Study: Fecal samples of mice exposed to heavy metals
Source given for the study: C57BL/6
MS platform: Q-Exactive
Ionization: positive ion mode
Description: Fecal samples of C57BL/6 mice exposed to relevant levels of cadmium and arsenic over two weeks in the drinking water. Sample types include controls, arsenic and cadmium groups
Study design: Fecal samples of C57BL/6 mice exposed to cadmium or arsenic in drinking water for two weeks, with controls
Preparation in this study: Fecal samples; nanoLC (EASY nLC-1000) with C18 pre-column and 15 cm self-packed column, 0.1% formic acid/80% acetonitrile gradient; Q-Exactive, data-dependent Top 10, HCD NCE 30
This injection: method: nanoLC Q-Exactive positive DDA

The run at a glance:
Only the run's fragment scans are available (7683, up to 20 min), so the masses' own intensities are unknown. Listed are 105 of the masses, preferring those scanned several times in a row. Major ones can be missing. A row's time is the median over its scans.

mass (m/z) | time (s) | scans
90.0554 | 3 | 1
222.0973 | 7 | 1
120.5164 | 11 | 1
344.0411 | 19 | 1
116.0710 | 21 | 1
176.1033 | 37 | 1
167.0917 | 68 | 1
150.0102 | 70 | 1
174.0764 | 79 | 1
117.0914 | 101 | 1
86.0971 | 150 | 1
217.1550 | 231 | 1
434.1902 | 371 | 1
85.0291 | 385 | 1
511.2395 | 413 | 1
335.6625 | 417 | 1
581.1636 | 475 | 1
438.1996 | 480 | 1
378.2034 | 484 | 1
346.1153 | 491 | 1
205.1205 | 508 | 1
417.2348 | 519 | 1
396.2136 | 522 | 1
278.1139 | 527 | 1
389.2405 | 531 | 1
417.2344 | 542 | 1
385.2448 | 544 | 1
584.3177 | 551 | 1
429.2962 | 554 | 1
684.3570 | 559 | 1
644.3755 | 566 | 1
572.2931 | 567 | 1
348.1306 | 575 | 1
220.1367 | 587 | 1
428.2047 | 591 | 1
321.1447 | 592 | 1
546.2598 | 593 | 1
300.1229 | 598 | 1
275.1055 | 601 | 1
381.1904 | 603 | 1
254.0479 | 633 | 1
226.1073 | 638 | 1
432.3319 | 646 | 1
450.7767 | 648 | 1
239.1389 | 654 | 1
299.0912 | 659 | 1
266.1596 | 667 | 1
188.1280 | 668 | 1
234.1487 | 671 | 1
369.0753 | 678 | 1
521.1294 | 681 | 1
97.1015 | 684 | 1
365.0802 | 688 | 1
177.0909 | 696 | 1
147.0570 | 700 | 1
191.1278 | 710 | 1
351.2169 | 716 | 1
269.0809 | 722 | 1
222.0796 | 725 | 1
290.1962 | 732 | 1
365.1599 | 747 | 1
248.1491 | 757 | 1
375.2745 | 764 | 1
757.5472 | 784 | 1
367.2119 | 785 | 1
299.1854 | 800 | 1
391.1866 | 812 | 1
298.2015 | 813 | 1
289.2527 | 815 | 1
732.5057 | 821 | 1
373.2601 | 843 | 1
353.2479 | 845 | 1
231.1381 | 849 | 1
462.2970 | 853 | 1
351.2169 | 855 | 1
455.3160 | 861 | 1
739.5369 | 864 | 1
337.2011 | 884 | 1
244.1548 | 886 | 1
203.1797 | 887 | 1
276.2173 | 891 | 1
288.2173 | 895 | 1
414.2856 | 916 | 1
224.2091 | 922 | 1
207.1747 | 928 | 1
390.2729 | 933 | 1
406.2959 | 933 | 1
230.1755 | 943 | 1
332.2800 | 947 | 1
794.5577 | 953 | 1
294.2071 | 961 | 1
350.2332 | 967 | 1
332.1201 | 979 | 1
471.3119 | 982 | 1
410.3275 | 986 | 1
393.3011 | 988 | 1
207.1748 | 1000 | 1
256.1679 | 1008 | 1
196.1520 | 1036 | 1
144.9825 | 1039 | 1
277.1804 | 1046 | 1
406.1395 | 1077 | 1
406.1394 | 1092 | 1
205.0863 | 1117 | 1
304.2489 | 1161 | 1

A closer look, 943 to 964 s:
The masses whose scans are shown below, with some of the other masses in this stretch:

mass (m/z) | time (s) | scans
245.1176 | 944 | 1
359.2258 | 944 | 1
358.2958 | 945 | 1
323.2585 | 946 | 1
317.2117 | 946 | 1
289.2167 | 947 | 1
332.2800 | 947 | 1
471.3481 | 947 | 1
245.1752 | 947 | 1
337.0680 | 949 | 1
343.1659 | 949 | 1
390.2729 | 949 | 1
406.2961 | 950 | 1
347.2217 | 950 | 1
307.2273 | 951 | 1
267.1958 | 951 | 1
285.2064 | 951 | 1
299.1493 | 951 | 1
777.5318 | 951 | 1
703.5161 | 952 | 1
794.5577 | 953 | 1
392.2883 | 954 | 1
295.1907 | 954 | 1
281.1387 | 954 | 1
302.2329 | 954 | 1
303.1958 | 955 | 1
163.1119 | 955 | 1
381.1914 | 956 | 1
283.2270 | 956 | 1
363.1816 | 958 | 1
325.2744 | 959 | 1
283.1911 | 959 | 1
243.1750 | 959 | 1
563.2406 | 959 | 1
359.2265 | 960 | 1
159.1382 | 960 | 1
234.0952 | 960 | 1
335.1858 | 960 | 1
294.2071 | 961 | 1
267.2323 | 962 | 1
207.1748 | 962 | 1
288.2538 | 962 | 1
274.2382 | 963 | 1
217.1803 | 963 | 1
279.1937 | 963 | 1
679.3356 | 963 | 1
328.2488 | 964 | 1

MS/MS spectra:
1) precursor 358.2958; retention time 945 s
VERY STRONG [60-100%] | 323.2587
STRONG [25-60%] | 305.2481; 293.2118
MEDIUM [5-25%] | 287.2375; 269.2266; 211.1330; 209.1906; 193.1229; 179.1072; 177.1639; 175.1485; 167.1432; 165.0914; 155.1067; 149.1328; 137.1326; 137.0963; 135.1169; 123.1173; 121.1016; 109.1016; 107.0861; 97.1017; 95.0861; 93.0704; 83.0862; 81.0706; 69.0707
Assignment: Ion formula C20H40NO4+; adduct and structure open.
Assigned peaks: 323.2587 C20H35O3+ loss of H2O + NH3 | 305.2481 C20H33O2+ loss of 2 H2O + NH3 | 287.2375 C20H31O+ | 269.2266 C20H29+ | 209.1906 C14H25O+ | 193.1229 C12H17O2+ | 179.1072 C11H15O2+ | 177.1639 C13H21+ | 175.1485 C13H19+ | 167.1432 C11H19O+ | 165.0914 C10H13O2+ | 155.1067 C9H15O2+ | 149.1328 C11H17+ | 137.1326 C10H17+ | 137.0963 C9H13O+ | 135.1169 C10H15+ | 123.1173 C9H15+ | 121.1016 C9H13+ | 109.1016 C8H13+ | 107.0861 C8H11+ | 97.1017 C7H13+ | 95.0861 C7H11+ | 93.0704 C7H9+ | 83.0862 C6H11+ | 81.0706 C6H9+ | 69.0707 C5H9+

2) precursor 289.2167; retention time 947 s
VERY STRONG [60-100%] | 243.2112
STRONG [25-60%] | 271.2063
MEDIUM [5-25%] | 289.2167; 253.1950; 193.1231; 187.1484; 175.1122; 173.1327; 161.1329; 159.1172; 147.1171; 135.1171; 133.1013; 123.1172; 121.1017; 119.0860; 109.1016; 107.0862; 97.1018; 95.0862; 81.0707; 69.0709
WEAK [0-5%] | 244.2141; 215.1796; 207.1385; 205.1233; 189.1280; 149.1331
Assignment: Ion formula C19H29O2+; adduct and structure open.
Assigned peaks: 289.2167 C19H29O2+ precursor | 271.2063 C19H27O+ loss of H2O | 253.1950 C19H25+ loss of 2 H2O | 243.2112 C18H27+ loss of CH2O2 | 215.1796 C16H23+ loss of C3H6O2 | 207.1385 C13H19O2+ loss of C6H10 | 205.1233 C13H17O2+ loss of C6H12 | 193.1231 C12H17O2+ loss of C7H12 | 189.1280 C13H17O+ | 187.1484 C14H19+ | 175.1122 C12H15O+ | 173.1327 C13H17+ | 161.1329 C12H17+ | 159.1172 C12H15+ | 147.1171 C11H15+ | 135.1171 C10H15+ | 133.1013 C10H13+ | 123.1172 C9H15+ | 121.1017 C9H13+ | 119.0860 C9H11+ | 109.1016 C8H13+ | 107.0862 C8H11+ | 97.1018 C7H13+ | 95.0862 C7H11+ | 81.0707 C6H9+ | 69.0709 C5H9+

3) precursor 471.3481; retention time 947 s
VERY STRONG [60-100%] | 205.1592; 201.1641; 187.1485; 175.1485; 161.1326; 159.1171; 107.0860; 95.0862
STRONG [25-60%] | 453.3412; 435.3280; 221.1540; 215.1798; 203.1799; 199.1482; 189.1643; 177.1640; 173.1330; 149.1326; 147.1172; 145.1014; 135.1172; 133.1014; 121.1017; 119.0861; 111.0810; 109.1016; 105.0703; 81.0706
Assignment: Mass differences fit 2 H2O to 435.3280. Small ions: 173.1330 C13H17+, 161.1326 C12H17+, 159.1171 C12H15+, 149.1326 C11H17+, 147.1172 C11H15+, 145.1014 C11H13+, 135.1172 C10H15+, 133.1014 C10H13+, 121.1017 C9H13+, 119.0861 C9H11+, 111.0810 C7H11O+, 109.1016 C8H13+, 107.0860 C8H11+, 105.0703 C8H9+, 95.0862 C7H11+, 81.0706 C6H9+.

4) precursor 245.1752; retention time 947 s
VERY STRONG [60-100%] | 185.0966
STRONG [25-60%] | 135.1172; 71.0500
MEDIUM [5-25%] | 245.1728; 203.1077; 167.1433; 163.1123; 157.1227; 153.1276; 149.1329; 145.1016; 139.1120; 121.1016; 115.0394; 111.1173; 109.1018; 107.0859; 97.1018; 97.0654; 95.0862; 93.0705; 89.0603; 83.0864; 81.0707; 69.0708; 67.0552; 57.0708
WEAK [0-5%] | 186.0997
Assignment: Likely formula C13H24O4 ([M+H]+, ion C13H25O4+).
Assigned peaks: 167.1433 C11H19O+ loss of C2H6O3 | 163.1123 C11H15O+ | 157.1227 C9H17O2+ loss of C4H8O2 | 153.1276 C10H17O+ loss of C3H8O3 | 149.1329 C11H17+ | 145.1016 C11H13+ | 139.1120 C9H15O+ | 135.1172 C10H15+ | 121.1016 C9H13+ | 115.0394 C5H7O3+ | 111.1173 C8H15+ | 109.1018 C8H13+ | 107.0859 C8H11+ | 97.1018 C7H13+ | 97.0654 C6H9O+ | 95.0862 C7H11+ | 93.0705 C7H9+ | 89.0603 C4H9O2+ | 83.0864 C6H11+ | 81.0707 C6H9+ | 71.0500 C4H7O+ | 69.0708 C5H9+ | 67.0552 C5H7+ | 57.0708 C4H9+

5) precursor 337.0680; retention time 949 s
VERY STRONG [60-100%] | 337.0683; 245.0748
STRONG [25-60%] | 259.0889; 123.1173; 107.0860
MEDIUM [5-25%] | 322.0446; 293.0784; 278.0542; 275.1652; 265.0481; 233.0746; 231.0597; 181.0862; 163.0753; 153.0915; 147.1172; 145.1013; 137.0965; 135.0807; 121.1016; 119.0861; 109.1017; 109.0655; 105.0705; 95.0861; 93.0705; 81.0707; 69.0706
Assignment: Mass differences fit CO2 to 293.0784. Small ions: 123.1173 C9H15+, 121.1016 C9H13+, 119.0861 C9H11+, 109.1017 C8H13+, 109.0655 C7H9O+, 107.0860 C8H11+, 105.0705 C8H9+, 95.0861 C7H11+, 93.0705 C7H9+, 81.0707 C6H9+, 69.0706 C5H9+.

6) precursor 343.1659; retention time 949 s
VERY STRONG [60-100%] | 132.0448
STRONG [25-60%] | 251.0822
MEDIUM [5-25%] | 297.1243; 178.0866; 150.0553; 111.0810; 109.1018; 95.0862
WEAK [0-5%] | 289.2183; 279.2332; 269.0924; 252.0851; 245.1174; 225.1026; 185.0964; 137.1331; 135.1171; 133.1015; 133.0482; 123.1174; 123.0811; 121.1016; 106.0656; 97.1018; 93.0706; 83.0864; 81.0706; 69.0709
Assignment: Tentatively CCOC(=O)Nc1ccccc1Cc1ccccc1NC(=O)OCC or a related isomer (C19H22N2O4, [M+H]+).
Possible structures for C19H22N2O4 [M+H]+ (probability): CCOC(=O)Nc1ccccc1Cc1ccccc1NC(=O)OCC: 0.32 | CCOC(=O)Nc1ccc(Cc2ccc(NC(=O)OCC)cc2)cc1: 0.26 | CCOC(=O)Nc1ccc(Cc2ccccc2NC(=O)OCC)cc1: 0.06 | something else: 0.36
Assigned peaks: 297.1243 C17H17N2O3+ loss of C2H6O | 178.0866 C10H12NO2+ | 150.0553 C8H8NO2+ | 132.0448 C8H6NO+ | 123.1174 C9H15+ | 111.0810 C7H11O+ | 109.1018 C8H13+ | 95.0862 C7H11+ | 81.0706 C6H9+

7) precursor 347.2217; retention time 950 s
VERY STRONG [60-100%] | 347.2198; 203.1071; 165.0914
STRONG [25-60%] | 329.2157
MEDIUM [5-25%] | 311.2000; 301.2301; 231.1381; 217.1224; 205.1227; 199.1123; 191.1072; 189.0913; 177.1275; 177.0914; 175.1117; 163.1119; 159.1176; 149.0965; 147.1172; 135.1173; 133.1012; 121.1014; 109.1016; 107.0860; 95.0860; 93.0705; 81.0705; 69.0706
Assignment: Ranked ion formulas (unconfirmed): C21H31O4+, score 0.72. Top candidate: [M+H]+ of C21H30O4. Under C21H31O4+: fragment formulas: 231.1381 C15H19O2+, 217.1224 C14H17O2+, 205.1227 C13H17O2+, 203.1071 C13H15O2+, 199.1123 C14H15O+, 191.1072 C12H15O2+, 189.0913 C12H13O2+, 177.1275 C12H17O+, 177.0914 C11H13O2+, 175.1117 C12H15O+, 165.0914 C10H13O2+, 163.1119 C11H15O+, 159.1176 C12H15+, 149.0965 C10H13O+, 147.1172 C11H15+, 135.1173 C10H15+, 133.1012 C10H13+, 121.1014 C9H13+, 109.1016 C8H13+, 107.0860 C8H11+, 95.0860 C7H11+, 93.0705 C7H9+, 81.0705 C6H9+, 69.0706 C5H9+. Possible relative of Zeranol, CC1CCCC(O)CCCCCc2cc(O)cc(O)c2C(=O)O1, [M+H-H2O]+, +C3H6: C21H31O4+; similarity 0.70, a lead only.

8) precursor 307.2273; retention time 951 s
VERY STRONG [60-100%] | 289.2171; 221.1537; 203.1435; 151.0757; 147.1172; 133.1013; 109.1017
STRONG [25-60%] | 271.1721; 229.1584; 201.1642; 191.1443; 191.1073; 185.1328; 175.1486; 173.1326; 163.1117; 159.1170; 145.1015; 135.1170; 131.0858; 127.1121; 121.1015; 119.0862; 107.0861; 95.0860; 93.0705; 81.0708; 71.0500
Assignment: Ion formula C19H31O3+; adduct and structure open.
Assigned peaks: 289.2171 C19H29O2+ loss of H2O | 221.1537 C14H21O2+ loss of C5H10O | 203.1435 C14H19O+ | 201.1642 C15H21+ | 191.1443 C13H19O+ | 191.1073 C12H15O2+ | 175.1486 C13H19+ | 173.1326 C13H17+ | 163.1117 C11H15O+ | 159.1170 C12H15+ | 151.0757 C9H11O2+ | 147.1172 C11H15+ | 145.1015 C11H13+ | 135.1170 C10H15+ | 133.1013 C10H13+ | 131.0858 C10H11+ | 127.1121 C8H15O+ | 121.1015 C9H13+ | 119.0862 C9H11+ | 109.1017 C8H13+ | 107.0861 C8H11+ | 95.0860 C7H11+ | 93.0705 C7H9+ | 81.0708 C6H9+ | 71.0500 C4H7O+

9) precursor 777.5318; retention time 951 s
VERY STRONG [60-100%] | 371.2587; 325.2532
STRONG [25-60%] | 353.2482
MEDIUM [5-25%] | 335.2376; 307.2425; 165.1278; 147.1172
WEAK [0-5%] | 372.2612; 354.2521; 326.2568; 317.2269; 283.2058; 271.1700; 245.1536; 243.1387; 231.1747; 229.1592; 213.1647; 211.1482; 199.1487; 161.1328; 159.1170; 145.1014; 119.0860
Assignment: Ion formula probably C48H73O8+.
Assigned peaks: 371.2587 C24H35O3+ | 353.2482 C24H33O2+ | 335.2376 C24H31O+ | 325.2532 C23H33O+ | 307.2425 C23H31+ | 165.1278 C11H17O+ | 147.1172 C11H15+ | 145.1014 C11H13+

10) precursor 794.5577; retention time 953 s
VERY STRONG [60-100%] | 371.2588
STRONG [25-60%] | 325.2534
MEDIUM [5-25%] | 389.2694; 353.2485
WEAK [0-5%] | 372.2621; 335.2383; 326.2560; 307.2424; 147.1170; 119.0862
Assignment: [2M+NH4]+ of C24H36O4; best candidate, uncertain: 3,12-Diketocholanic acid, CC(CCC(=O)O)C1CCC2C3CCC4CC(=O)CCC4(C)C3CC(=O)C12C. This ion alone may not settle the call.
Assigned peaks: 389.2694 C24H37O4+ | 371.2588 C24H35O3+ | 353.2485 C24H33O2+ | 325.2534 C23H33O+

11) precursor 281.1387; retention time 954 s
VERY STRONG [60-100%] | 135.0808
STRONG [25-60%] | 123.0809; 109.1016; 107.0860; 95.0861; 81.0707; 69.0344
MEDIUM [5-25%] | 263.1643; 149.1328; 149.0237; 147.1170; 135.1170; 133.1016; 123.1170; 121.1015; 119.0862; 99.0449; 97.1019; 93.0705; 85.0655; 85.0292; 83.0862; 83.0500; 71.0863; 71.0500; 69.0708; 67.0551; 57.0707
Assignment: Ion formula C15H21O5+; adduct and structure open.
Assigned peaks: 149.1328 C11H17+ | 149.0237 C8H5O3+ | 147.1170 C11H15+ | 135.1170 C10H15+ | 135.0808 C9H11O+ | 133.1016 C10H13+ | 123.1170 C9H15+ | 123.0809 C8H11O+ | 121.1015 C9H13+ | 119.0862 C9H11+ | 109.1016 C8H13+ | 107.0860 C8H11+ | 99.0449 C5H7O2+ | 97.1019 C7H13+ | 95.0861 C7H11+ | 93.0705 C7H9+ | 85.0655 C5H9O+ | 85.0292 C4H5O2+ | 83.0862 C6H11+ | 83.0500 C5H7O+ | 81.0707 C6H9+ | 71.0863 C5H11+ | 71.0500 C4H7O+ | 69.0708 C5H9+ | 69.0344 C4H5O+ | 67.0551 C5H7+ | 57.0707 C4H9+

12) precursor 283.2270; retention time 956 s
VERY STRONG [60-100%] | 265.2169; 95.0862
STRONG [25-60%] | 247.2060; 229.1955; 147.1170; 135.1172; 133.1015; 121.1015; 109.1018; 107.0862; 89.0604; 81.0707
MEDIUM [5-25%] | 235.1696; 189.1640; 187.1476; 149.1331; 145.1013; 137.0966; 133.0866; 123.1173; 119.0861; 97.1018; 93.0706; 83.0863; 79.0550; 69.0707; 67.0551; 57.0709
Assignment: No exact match. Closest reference: FA 18:2;O3 ([M+H-H2O]+ 311.2217), shifted by -27.9949 (-CO). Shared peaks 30, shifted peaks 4. Ion formula C17H31O3+. The scaffold is a hypothesis.
Assigned peaks: 265.2169 C17H29O2+ loss of H2O | 247.2060 C17H27O+ loss of 2 H2O | 235.1696 C15H23O2+ | 229.1955 C17H25+ loss of 3 H2O | 149.1331 C11H17+ | 147.1170 C11H15+ | 145.1013 C11H13+ | 137.0966 C9H13O+ | 135.1172 C10H15+ | 133.1015 C10H13+ | 123.1173 C9H15+ | 121.1015 C9H13+ | 119.0861 C9H11+ | 109.1018 C8H13+ | 107.0862 C8H11+ | 97.1018 C7H13+ | 95.0862 C7H11+ | 93.0706 C7H9+ | 83.0863 C6H11+ | 81.0707 C6H9+ | 79.0550 C6H7+ | 69.0707 C5H9+ | 67.0551 C5H7+

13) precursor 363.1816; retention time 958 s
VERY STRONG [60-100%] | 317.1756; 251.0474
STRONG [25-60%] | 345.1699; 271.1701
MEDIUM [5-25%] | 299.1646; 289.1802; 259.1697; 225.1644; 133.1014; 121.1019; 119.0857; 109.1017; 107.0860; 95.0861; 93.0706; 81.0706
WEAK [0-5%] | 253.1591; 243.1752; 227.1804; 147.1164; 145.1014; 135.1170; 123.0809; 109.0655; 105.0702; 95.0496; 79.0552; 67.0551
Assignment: Likely formula C20H26O6 ([M+H]+, ion C20H27O6+).
Possible structures for C20H26O6 [M+H]+ (probability): gibberellin A25, C=C1CC23CC1CCC2C1(C(=O)O)CCCC(C)(C(=O)O)C1C3C(=O)O: 0.18 | something else: 0.82
Assigned peaks: 345.1699 C20H25O5+ loss of H2O | 317.1756 C19H25O4+ loss of CH2O2 | 299.1646 C19H23O3+ loss of CH2O2 + H2O | 289.1802 C18H25O3+ loss of C2H2O3 | 271.1701 C18H23O2+ loss of C2H4O4 | 259.1697 C17H23O2+ | 253.1591 C18H21O+ | 243.1752 C17H23O+ | 225.1644 C17H21+ | 133.1014 C10H13+ | 121.1019 C9H13+ | 119.0857 C9H11+ | 109.1017 C8H13+ | 107.0860 C8H11+ | 105.0702 C8H9+ | 95.0861 C7H11+ | 93.0706 C7H9+ | 81.0706 C6H9+

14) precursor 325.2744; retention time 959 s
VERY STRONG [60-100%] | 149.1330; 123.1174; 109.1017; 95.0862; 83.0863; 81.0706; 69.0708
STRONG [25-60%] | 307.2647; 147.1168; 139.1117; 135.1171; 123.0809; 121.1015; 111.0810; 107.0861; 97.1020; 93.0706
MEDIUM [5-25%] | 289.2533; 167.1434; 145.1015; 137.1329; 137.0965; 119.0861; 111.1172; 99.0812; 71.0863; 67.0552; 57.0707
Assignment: Ion formula C20H37O3+; adduct and structure open.
Assigned peaks: 307.2647 C20H35O2+ loss of H2O | 289.2533 C20H33O+ loss of 2 H2O | 167.1434 C11H19O+ | 149.1330 C11H17+ | 147.1168 C11H15+ | 145.1015 C11H13+ | 139.1117 C9H15O+ | 137.1329 C10H17+ | 137.0965 C9H13O+ | 135.1171 C10H15+ | 123.1174 C9H15+ | 123.0809 C8H11O+ | 121.1015 C9H13+ | 119.0861 C9H11+ | 111.1172 C8H15+ | 111.0810 C7H11O+ | 109.1017 C8H13+ | 107.0861 C8H11+ | 99.0812 C6H11O+ | 97.1020 C7H13+ | 95.0862 C7H11+ | 93.0706 C7H9+ | 83.0863 C6H11+ | 81.0706 C6H9+ | 71.0863 C5H11+ | 69.0708 C5H9+ | 67.0552 C5H7+ | 57.0707 C4H9+

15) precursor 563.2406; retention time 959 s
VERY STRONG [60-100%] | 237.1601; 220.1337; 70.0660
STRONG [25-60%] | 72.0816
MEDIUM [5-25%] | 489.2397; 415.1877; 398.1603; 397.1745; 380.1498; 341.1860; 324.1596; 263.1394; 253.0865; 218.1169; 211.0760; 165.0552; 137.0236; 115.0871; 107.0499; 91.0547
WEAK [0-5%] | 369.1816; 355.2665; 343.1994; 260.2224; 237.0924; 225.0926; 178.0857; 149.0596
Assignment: Mass differences fit C2H2O3 to 489.2397. Small ions: 115.0871 C5H11N2O+, 107.0499 C7H7O+, 91.0547 C7H7+, 72.0816 C4H10N+, 70.0660 C4H8N+. Often a marker: 70.0660 (proline immonium); isomers are possible.

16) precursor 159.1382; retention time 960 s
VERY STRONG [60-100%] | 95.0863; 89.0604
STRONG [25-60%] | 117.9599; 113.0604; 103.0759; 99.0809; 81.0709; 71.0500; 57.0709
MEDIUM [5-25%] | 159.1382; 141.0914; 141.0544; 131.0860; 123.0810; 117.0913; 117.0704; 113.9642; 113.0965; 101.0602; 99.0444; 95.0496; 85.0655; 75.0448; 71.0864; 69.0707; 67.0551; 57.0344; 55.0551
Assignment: Likely formula C9H18O2 ([M+H]+, ion C9H19O2+).
Possible structures for C9H18O2 [M+H]+ (probability): Perlargonic acid, CCCCCCCCC(=O)O: 0.15 | 7-methyloctanoic acid, CC(C)CCCCCC(=O)O: 0.14 | 6-methyloctanoic acid, CCC(C)CCCCC(=O)O: 0.08 | 4-Methyl-octanoic Acid, CCCCC(C)CCC(=O)O: 0.07 | something else: 0.56
Assigned peaks: 159.1382 C9H19O2+ precursor | 117.0913 C6H13O2+ loss of C3H6 | 113.0965 C7H13O+ loss of C2H6O | 103.0759 C5H11O2+ loss of C4H8 | 101.0602 C5H9O2+ loss of C4H10 | 99.0809 C6H11O+ loss of C3H8O | 95.0863 C7H11+ | 85.0655 C5H9O+ loss of C4H10O | 81.0709 C6H9+ | 75.0448 C3H7O2+ loss of C6H12 | 71.0864 C5H11+ loss of C4H8O2 | 71.0500 C4H7O+ loss of C5H12O | 69.0707 C5H9+ loss of C4H10O2 | 67.0551 C5H7+ | 57.0709 C4H9+ | 57.0344 C3H5O+ | 55.0551 C4H7+

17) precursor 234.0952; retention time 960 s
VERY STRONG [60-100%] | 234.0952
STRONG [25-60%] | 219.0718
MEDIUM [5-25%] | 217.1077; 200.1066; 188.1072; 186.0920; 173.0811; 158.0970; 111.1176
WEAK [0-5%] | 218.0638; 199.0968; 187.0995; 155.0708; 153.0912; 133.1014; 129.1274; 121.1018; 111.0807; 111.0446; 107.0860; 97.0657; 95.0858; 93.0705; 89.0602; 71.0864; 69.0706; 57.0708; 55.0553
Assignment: Likely formula C13H15NOS ([M+H]+, ion C13H16NOS+).
Assigned peaks: 234.0952 C13H16NOS+ precursor | 219.0718 C12H13NOS+• | 218.0638 C12H12NOS+ loss of CH4 | 188.1072 C12H14NO+ loss of CH2S | 186.0920 C12H12NO+ loss of CH4S | 158.0970 C11H12N+ loss of C2H4OS | 111.0807 C7H11O+ | 107.0860 C8H11+ | 97.0657 C6H9O+ | 93.0705 C7H9+ | 69.0706 C5H9+

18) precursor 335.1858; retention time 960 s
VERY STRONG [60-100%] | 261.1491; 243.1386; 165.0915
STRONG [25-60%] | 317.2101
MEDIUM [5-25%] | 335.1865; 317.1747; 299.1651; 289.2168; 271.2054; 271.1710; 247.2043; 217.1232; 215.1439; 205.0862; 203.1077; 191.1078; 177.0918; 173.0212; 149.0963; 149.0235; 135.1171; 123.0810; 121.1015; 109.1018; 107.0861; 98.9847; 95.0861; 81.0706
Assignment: Likely formula C19H26O5 ([M+H]+, ion C19H27O5+).
Assigned peaks: 335.1865 C19H27O5+ precursor | 317.1747 C19H25O4+ loss of H2O | 299.1651 C19H23O3+ loss of 2 H2O | 271.1710 C18H23O2+ loss of CH2O2 + H2O | 261.1491 C16H21O3+ loss of C3H6O2 | 243.1386 C16H19O2+ loss of C3H8O3 | 217.1232 C14H17O2+ | 215.1439 C15H19O+ | 205.0862 C12H13O3+ | 203.1077 C13H15O2+ | 191.1078 C12H15O2+ | 177.0918 C11H13O2+ | 165.0915 C10H13O2+ | 149.0963 C10H13O+ | 149.0235 C8H5O3+ | 135.1171 C10H15+ | 123.0810 C8H11O+ | 121.1015 C9H13+ | 109.1018 C8H13+ | 107.0861 C8H11+ | 95.0861 C7H11+ | 81.0706 C6H9+

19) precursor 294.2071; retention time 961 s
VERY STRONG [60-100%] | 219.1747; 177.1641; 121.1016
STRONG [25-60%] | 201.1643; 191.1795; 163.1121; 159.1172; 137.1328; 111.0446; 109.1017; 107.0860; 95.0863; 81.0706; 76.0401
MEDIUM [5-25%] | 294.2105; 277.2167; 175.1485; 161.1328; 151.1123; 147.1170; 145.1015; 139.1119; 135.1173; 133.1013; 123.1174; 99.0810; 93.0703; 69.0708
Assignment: Ion formula C17H28NO3+; adduct and structure open.
Assigned peaks: 294.2105 C17H28NO3+ precursor | 219.1747 C15H23O+ loss of C2H5NO2 | 201.1643 C15H21+ loss of C2H7NO3 | 191.1795 C14H23+ | 177.1641 C13H21+ | 175.1485 C13H19+ | 163.1121 C11H15O+ | 161.1328 C12H17+ | 159.1172 C12H15+ | 151.1123 C10H15O+ | 147.1170 C11H15+ | 145.1015 C11H13+ | 139.1119 C9H15O+ | 137.1328 C10H17+ | 135.1173 C10H15+ | 133.1013 C10H13+ | 123.1174 C9H15+ | 121.1016 C9H13+ | 111.0446 C6H7O2+ | 109.1017 C8H13+ | 107.0860 C8H11+ | 99.0810 C6H11O+ | 95.0863 C7H11+ | 93.0703 C7H9+ | 81.0706 C6H9+ | 76.0401 C2H6NO2+ | 69.0708 C5H9+

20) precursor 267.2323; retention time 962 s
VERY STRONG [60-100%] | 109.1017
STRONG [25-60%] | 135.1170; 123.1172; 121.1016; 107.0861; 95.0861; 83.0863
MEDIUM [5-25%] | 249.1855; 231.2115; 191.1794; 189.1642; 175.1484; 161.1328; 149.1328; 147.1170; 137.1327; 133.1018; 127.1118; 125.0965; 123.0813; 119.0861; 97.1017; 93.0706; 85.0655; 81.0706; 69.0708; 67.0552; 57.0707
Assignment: Likely formula C17H30O2 ([M+H]+, ion C17H31O2+).
Assigned peaks: 231.2115 C17H27+ loss of 2 H2O | 191.1794 C14H23+ loss of C3H8O2 | 189.1642 C14H21+ | 149.1328 C11H17+ | 137.1327 C10H17+ | 135.1170 C10H15+ | 133.1018 C10H13+ | 127.1118 C8H15O+ | 125.0965 C8H13O+ | 123.1172 C9H15+ | 123.0813 C8H11O+ | 121.1016 C9H13+ | 119.0861 C9H11+ | 109.1017 C8H13+ | 107.0861 C8H11+ | 97.1017 C7H13+ | 95.0861 C7H11+ | 93.0706 C7H9+ | 85.0655 C5H9O+ | 83.0863 C6H11+ | 81.0706 C6H9+ | 69.0708 C5H9+ | 67.0552 C5H7+ | 57.0707 C4H9+

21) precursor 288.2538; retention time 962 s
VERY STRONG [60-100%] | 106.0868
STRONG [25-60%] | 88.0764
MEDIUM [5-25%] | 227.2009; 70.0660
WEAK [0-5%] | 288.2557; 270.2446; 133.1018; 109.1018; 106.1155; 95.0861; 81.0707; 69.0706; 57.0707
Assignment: C16H33NO3, seen as [M+H]+. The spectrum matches Lauryl diethanolamide, O=C(CCCCCCCCCCC)N(CCO)CCO (MSI level 2). Branching and double-bond position are not determined by this spectrum.
Assigned peaks: 288.2557 C16H34NO3+ precursor | 270.2446 C16H32NO2+ loss of H2O | 227.2009 C14H27O2+ loss of C2H7NO | 109.1018 C8H13+ | 106.0868 C4H12NO2+ | 95.0861 C7H11+ | 88.0764 C4H10NO+ | 81.0707 C6H9+ | 70.0660 C4H8N+ | 57.0707 C4H9+

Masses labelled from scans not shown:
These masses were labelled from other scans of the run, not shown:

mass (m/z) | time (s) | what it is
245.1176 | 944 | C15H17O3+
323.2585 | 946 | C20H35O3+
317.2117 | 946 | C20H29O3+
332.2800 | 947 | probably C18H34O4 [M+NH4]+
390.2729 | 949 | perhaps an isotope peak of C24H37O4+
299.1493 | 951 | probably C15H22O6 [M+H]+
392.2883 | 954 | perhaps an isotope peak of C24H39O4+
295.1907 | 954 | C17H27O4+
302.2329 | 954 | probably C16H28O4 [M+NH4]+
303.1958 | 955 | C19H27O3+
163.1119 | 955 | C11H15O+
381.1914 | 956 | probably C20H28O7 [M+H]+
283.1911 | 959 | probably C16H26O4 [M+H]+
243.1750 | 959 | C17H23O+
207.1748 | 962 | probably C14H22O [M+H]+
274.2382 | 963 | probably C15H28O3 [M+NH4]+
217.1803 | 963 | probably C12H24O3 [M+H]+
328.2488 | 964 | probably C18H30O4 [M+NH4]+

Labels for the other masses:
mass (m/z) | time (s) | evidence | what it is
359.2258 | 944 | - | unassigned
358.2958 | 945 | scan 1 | C20H40NO4+
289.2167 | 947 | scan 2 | C19H29O2+
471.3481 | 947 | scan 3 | unassigned
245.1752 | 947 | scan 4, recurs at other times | probably C13H24O4 [M+H]+ (perhaps background, or a peak's tail)
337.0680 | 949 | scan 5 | unassigned
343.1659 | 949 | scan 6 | tentatively CCOC(=O)Nc1ccccc1Cc1ccccc1NC(=O)OCC or an isomer, C19H22N2O4 [M+H]+, usually a lab contaminant
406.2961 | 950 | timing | probably [M+NH4]+ of the molecule that gives 794.5577 (tentatively 3,12-Diketocholanic acid)
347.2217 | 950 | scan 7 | unassigned
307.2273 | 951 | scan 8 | C19H31O3+
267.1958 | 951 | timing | probably [M+H-H2O]+ of the molecule that gives 302.2329 (C16H28O4)
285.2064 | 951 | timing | probably [M+H]+ of the molecule that gives 302.2329 (C16H28O4)
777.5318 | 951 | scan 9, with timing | probably [2M+H]+ of the molecule that gives 794.5577 (tentatively 3,12-Diketocholanic acid)
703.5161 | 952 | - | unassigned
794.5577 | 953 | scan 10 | tentatively 3,12-Diketocholanic acid, C24H36O4 [2M+NH4]+
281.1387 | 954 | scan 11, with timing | probably [M+H-H2O]+ of the molecule that gives 299.1493 (C15H22O6)
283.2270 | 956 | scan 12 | C17H31O3+
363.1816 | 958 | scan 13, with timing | probably [M+H-H2O]+ of the molecule that gives 381.1914 (C20H28O7)
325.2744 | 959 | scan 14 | C20H37O3+
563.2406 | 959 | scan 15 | unassigned
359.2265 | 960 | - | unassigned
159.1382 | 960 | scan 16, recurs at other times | probably C9H18O2 [M+H]+ (perhaps background, or a peak's tail)
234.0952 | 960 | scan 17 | probably C13H15NOS [M+H]+
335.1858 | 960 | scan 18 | probably C19H26O5 [M+H]+
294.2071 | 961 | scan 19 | C17H28NO3+
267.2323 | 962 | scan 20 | probably C17H30O2 [M+H]+
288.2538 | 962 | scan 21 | putatively Lauryl diethanolamide or an isomer, C16H33NO3 [M+H]+, usually a lab contaminant
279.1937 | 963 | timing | probably [M+Na]+ of the molecule that gives 274.2382 (C15H28O3)
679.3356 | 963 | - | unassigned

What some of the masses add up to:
- At 951 s, 2 masses probably come from one molecule, C15H22O6: 299.1493 [M+H]+ and 281.1387 [M+H-H2O]+.
- At 953 s, 3 masses probably come from one molecule, tentatively 3,12-Diketocholanic acid (C24H36O4): 794.5577 [2M+NH4]+, 406.2961 [M+NH4]+ and 777.5318 [2M+H]+.
- At 954 s, 3 masses probably come from one molecule, C16H28O4: 302.2329 [M+NH4]+, 285.2064 [M+H]+ and 267.1958 [M+H-H2O]+.
- At 956 s, 2 masses probably come from one molecule, C20H28O7: 381.1914 [M+H]+ and 363.1816 [M+H-H2O]+.
- At 963 s, 2 masses probably come from one molecule, C15H28O3: 274.2382 [M+NH4]+ and 279.1937 [M+Na]+.